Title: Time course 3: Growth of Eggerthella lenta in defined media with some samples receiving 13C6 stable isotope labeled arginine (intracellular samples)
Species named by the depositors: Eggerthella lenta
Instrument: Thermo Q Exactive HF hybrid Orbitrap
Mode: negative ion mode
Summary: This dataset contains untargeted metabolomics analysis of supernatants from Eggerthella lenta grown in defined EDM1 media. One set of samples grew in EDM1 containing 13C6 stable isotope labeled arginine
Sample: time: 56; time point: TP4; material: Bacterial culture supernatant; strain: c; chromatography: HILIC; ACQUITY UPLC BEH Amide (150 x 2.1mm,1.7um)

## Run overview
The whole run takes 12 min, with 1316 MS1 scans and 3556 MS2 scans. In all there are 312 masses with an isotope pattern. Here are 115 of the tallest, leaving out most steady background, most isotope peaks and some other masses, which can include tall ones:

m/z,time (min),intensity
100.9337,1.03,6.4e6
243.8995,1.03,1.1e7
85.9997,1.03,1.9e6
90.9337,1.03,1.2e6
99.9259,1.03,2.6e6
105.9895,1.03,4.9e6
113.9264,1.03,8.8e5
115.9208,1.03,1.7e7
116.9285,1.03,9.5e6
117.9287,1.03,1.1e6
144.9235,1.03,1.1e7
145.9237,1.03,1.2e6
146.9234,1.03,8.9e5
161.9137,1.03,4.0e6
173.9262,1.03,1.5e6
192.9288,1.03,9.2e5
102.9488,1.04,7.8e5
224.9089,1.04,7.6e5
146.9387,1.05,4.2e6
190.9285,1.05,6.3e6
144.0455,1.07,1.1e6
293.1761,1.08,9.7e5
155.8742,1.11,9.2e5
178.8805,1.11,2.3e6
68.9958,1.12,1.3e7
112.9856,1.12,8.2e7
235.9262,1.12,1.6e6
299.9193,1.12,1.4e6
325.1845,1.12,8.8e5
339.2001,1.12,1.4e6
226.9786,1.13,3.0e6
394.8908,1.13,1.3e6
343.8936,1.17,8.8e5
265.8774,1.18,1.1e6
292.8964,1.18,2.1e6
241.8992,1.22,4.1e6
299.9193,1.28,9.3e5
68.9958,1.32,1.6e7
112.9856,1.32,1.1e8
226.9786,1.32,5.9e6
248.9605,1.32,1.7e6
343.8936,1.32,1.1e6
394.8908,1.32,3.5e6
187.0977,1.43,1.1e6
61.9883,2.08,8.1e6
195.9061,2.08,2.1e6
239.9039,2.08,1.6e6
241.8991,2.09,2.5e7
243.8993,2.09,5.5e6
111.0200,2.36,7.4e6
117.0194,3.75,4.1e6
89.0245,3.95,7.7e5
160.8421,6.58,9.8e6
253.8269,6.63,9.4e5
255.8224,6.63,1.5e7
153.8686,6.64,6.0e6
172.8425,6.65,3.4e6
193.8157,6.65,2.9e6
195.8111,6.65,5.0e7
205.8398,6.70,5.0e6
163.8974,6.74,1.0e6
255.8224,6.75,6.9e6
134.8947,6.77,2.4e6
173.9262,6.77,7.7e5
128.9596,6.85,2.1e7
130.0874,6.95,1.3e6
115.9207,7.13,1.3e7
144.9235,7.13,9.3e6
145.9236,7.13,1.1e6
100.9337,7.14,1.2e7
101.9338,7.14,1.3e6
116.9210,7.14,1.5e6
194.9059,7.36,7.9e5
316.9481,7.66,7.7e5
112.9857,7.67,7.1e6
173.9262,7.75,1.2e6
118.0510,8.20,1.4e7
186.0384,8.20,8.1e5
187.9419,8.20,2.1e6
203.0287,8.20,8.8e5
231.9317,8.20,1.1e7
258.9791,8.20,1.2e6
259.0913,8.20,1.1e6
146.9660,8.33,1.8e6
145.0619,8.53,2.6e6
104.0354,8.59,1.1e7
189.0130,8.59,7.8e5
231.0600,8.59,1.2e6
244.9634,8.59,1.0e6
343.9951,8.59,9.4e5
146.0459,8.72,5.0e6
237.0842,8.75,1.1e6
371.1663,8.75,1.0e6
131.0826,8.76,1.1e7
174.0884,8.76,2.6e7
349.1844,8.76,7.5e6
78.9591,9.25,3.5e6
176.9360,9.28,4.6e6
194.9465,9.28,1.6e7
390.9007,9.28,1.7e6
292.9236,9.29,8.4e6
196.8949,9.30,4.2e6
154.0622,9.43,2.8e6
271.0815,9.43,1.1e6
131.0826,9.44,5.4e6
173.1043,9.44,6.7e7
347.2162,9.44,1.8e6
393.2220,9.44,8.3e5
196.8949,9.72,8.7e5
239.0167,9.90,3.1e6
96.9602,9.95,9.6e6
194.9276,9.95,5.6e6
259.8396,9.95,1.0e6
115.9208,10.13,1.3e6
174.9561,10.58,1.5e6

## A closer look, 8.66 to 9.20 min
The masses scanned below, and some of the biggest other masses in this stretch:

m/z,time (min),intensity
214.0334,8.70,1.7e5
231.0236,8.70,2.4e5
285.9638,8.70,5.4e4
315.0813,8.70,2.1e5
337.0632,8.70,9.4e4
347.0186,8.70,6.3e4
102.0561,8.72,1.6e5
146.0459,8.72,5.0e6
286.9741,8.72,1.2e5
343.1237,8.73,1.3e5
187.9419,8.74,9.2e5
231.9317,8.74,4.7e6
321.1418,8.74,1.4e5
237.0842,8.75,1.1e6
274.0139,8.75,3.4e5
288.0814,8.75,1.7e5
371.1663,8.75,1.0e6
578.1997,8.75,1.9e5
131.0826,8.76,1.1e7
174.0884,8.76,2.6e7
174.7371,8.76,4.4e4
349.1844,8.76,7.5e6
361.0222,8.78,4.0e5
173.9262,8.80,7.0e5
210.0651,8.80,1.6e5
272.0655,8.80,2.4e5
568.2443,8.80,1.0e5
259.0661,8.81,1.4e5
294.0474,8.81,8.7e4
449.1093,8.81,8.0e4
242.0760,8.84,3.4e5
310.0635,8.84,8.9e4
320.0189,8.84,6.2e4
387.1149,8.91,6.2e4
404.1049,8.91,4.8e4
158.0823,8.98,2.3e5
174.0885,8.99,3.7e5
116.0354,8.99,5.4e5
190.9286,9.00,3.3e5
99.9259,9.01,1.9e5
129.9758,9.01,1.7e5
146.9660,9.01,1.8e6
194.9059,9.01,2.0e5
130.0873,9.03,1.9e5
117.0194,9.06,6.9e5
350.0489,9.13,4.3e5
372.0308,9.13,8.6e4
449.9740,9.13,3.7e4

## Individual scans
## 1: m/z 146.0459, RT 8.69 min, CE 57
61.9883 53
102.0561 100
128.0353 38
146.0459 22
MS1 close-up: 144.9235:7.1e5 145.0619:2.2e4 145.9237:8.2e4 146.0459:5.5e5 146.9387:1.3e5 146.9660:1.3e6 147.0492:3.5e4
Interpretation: Ion formula C5H8NO4-; adduct and structure open. Confidence 1.00. Likely class: Carboxylic acids and derivatives.
Annotated peaks:
  146.0459: C5H8NO4- precursor
  128.0353: C5H6NO3-
  102.0561: C4H8NO2-

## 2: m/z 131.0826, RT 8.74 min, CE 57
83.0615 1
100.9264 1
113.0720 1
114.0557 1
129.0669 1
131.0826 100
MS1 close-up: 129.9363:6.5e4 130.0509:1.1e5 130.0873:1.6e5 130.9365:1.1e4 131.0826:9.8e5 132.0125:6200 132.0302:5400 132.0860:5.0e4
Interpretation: Ion formula C5H11N2O2-; adduct and structure open. Confidence 1.00. Likely class: Carboxylic acids and derivatives. Possibly formed in the source.
Annotated peaks:
  131.0826: C5H11N2O2- precursor
  114.0557: C5H8NO2-
  113.0720: C5H9N2O-
  83.0615: C4H7N2-

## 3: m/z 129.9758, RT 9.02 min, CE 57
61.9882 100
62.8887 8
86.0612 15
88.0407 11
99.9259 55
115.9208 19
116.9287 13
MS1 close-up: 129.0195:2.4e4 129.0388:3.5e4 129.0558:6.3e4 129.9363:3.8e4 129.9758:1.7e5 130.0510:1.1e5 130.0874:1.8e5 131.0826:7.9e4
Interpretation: Formula: undetermined. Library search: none. The spectrum may be mixed.

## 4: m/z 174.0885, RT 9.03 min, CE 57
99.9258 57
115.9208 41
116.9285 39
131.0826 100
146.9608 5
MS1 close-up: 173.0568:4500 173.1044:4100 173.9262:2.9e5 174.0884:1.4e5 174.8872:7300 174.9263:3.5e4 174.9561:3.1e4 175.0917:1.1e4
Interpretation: [M-H]- of C6H13N3O3, probably Citrulline, NC(=O)NCCCC(N)C(=O)O. Some main peaks are unassigned, so the spectrum may be mixed. The spectrum may be mixed.

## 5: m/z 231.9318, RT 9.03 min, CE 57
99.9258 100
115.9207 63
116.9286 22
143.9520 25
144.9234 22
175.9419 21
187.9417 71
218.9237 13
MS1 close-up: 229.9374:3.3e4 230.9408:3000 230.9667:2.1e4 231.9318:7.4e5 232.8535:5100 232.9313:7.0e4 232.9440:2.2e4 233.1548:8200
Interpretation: Reads as inorganic or metal-containing ion. Confidence 0.80.

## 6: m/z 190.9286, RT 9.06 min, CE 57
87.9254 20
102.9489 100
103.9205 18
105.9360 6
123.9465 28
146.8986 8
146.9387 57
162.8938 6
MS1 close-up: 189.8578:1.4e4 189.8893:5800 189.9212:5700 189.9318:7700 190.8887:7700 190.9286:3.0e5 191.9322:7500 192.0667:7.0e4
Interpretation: Reads as inorganic or metal-containing ion. Confidence 0.80.

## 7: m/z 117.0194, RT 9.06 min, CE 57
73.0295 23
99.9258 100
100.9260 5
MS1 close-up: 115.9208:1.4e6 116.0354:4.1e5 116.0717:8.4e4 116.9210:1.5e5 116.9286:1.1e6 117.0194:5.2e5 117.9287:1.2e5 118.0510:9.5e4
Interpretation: Ion formula C4H5O4-; adduct and structure open. The spectrum may be mixed.

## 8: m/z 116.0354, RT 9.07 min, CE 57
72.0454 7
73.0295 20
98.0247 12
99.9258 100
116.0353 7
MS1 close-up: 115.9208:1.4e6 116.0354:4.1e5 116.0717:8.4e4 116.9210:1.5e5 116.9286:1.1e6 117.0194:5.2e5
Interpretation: Ion formula C4H6NO3-; adduct and structure open. Some main peaks are unassigned, so the spectrum may be mixed. The spectrum may be mixed.

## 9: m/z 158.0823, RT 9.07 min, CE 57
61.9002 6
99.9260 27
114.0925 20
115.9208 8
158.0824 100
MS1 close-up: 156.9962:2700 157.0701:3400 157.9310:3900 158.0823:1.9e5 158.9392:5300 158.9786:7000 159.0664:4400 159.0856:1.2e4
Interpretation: Best ion formula, uncertain: C7H12NO3-.

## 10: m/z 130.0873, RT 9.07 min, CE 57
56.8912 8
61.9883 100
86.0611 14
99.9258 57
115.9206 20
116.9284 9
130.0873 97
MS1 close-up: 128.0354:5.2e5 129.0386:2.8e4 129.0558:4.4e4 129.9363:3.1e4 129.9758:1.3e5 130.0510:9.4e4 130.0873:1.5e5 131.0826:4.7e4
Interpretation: Best ion formula, uncertain: C6H12NO2-. Some main peaks are unassigned, so the spectrum may be mixed. The spectrum may be mixed.

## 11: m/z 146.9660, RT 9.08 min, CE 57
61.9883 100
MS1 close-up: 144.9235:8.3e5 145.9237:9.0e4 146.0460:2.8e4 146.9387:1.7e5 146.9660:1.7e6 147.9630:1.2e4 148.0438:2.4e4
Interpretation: Reads as inorganic or metal-containing ion. A better scan would help confirm this. Confidence 0.78.

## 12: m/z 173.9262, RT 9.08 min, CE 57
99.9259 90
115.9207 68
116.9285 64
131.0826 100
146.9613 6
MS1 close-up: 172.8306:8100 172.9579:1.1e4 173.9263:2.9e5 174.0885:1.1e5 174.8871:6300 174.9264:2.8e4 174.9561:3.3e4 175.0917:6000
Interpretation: Reads as metal adduct ion. Confidence 0.86.

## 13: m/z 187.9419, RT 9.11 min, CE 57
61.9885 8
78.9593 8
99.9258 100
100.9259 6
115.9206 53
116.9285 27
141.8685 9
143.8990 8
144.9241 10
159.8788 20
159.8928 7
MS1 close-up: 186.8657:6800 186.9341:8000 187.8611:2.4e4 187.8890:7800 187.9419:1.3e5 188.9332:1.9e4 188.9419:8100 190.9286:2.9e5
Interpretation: Reads as inorganic or metal-containing ion. Confidence 0.80.

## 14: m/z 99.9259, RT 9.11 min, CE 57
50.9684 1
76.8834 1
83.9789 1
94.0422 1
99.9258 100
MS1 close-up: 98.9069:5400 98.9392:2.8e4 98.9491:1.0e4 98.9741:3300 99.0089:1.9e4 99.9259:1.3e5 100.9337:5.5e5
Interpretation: Reads as inorganic or metal-containing ion. Confidence 0.65.

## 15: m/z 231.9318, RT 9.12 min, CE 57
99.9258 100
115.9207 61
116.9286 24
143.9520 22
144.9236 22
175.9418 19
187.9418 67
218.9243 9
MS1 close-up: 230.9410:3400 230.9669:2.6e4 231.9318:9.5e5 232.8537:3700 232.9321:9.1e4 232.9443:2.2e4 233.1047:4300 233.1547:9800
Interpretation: Reads as inorganic or metal-containing ion. Confidence 0.80.

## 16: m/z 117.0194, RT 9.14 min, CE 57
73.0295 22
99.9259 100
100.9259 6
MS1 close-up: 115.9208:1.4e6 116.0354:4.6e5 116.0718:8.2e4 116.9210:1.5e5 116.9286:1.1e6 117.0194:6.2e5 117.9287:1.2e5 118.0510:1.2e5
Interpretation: Ion formula C4H5O4-; adduct and structure open. The spectrum may be mixed.

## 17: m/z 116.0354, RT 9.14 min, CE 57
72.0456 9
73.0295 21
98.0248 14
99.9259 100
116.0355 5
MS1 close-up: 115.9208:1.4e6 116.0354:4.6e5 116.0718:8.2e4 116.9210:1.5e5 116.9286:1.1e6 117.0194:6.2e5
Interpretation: Ion formula C4H6NO3-; adduct and structure open. Some main peaks are unassigned, so the spectrum may be mixed. The spectrum may be mixed.

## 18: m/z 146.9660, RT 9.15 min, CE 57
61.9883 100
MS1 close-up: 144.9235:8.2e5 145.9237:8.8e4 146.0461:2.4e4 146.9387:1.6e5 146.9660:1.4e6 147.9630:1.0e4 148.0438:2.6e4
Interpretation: Reads as inorganic or metal-containing ion. A better scan would help confirm this. Confidence 0.78.

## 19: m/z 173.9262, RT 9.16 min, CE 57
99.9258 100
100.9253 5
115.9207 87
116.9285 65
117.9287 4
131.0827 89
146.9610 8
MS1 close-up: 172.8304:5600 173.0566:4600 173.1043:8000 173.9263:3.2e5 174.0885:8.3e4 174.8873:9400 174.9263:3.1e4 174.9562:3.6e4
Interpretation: Reads as metal adduct ion. Confidence 0.86.

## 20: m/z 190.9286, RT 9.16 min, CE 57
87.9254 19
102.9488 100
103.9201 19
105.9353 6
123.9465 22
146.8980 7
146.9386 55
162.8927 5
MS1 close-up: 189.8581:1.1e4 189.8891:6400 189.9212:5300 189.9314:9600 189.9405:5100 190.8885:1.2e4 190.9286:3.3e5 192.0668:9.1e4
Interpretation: Reads as inorganic or metal-containing ion. Confidence 0.80.

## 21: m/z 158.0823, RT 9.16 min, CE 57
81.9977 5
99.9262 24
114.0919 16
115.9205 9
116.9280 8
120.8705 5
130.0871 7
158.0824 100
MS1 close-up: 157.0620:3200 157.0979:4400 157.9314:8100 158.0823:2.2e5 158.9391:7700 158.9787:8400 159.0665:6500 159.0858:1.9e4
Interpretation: Reads as inorganic or metal-containing ion. Confidence 0.80.

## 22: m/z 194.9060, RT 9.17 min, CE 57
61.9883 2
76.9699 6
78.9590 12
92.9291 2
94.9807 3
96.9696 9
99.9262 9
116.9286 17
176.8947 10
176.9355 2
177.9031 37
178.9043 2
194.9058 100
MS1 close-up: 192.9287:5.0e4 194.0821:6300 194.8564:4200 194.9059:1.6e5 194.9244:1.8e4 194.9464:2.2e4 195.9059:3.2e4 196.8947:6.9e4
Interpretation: Reads as inorganic or metal-containing ion. Confidence 0.80.

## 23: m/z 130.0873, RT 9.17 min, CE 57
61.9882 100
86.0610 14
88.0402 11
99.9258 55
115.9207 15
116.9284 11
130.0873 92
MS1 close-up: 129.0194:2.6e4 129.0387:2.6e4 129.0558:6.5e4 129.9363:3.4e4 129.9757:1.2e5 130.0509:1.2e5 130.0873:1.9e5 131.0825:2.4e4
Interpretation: Best ion formula, uncertain: C6H12NO2-. Some main peaks are unassigned, so the spectrum may be mixed. The spectrum may be mixed.

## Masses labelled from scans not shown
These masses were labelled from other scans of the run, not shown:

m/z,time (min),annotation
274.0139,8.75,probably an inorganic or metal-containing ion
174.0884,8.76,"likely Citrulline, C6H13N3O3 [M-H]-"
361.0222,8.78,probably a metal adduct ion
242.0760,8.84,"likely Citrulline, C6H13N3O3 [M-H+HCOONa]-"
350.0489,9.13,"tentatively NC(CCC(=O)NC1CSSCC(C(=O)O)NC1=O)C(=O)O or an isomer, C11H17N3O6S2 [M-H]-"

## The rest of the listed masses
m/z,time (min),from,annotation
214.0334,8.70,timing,probably [M-H+HCOONa]- of the molecule that gives 146.0459 (C5H9NO4)
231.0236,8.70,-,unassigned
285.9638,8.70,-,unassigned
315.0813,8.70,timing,probably [2M+Na-2H]- of the molecule that gives 146.0459 (C5H9NO4)
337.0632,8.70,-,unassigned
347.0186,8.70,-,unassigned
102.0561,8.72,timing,probably an in-source fragment of the molecule that gives 146.0459 (C5H9NO4)
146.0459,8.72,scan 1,"C5H8NO4-, which with 214.0334, 315.0813 and 102.0561 fits [M-H]- of C5H9NO4"
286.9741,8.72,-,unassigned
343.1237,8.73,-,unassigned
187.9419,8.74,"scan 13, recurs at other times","probably an inorganic or metal-containing ion (perhaps background, or a peak's tail)"
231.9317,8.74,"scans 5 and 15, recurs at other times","probably an inorganic or metal-containing ion (perhaps background, or a peak's tail)"
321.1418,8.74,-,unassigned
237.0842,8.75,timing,probably [M+NO3]- of the molecule that gives 174.0884 (likely Citrulline)
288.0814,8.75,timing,probably [M+CF3COO]- of the molecule that gives 174.0884 (likely Citrulline)
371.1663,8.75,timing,probably [2M+Na-2H]- of the molecule that gives 174.0884 (likely Citrulline)
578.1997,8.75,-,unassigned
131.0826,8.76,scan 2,C5H11N2O2-
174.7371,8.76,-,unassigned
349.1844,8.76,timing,probably [2M-H]- of the molecule that gives 174.0884 (likely Citrulline)
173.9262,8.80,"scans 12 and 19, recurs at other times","probably a metal adduct ion (perhaps background, or a peak's tail)"
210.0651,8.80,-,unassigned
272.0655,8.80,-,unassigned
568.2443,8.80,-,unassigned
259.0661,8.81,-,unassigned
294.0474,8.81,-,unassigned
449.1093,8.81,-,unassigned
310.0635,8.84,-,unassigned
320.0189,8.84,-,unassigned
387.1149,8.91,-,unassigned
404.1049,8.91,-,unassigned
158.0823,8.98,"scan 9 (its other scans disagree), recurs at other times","tentatively C7H12NO3- (perhaps background, or a peak's tail)"
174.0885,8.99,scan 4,"likely Citrulline, C6H13N3O3 [M-H]- (the spectrum may be mixed)"
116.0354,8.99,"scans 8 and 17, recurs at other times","probably C4H6NO3- (the spectrum may be mixed) (perhaps background, or a peak's tail)"
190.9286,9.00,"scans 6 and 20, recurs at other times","probably an inorganic or metal-containing ion (perhaps background, or a peak's tail)"
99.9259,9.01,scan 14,probably an inorganic or metal-containing ion
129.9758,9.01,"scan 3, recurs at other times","unassigned (perhaps background, or a peak's tail)"
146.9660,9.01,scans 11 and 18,probably an inorganic or metal-containing ion
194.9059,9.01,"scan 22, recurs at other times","probably an inorganic or metal-containing ion (perhaps background, or a peak's tail)"
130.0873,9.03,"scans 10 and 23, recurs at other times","tentatively C6H12NO2- (the spectrum may be mixed) (perhaps background, or a peak's tail)"
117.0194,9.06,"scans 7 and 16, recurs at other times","probably C4H5O4- (the spectrum may be mixed) (perhaps background, or a peak's tail)"
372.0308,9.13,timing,probably [M+Na-2H]- of the molecule that gives 350.0489 (tentatively NC(CCC(=O)NC1CSSCC(C(=O)O)NC1=O)C(=O)O or an isomer)
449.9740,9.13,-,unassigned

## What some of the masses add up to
- At 8.72 min, 4 masses probably come from one molecule, C5H9NO4: 146.0459 [M-H]-, 214.0334 [M-H+HCOONa]-, 315.0813 [2M+Na-2H]- and 102.0561 fragment.
- At 8.76 min, 5 masses probably come from one molecule, likely Citrulline (C6H13N3O3): 174.0884 [M-H]-, 237.0842 [M+NO3]-, 288.0814 [M+CF3COO]-, 349.1844 [2M-H]- and 371.1663 [2M+Na-2H]-.
- At 9.13 min, 2 masses probably come from one molecule, tentatively NC(CCC(=O)NC1CSSCC(C(=O)O)NC1=O)C(=O)O or an isomer (C11H17N3O6S2): 350.0489 [M-H]- and 372.0308 [M+Na-2H]-.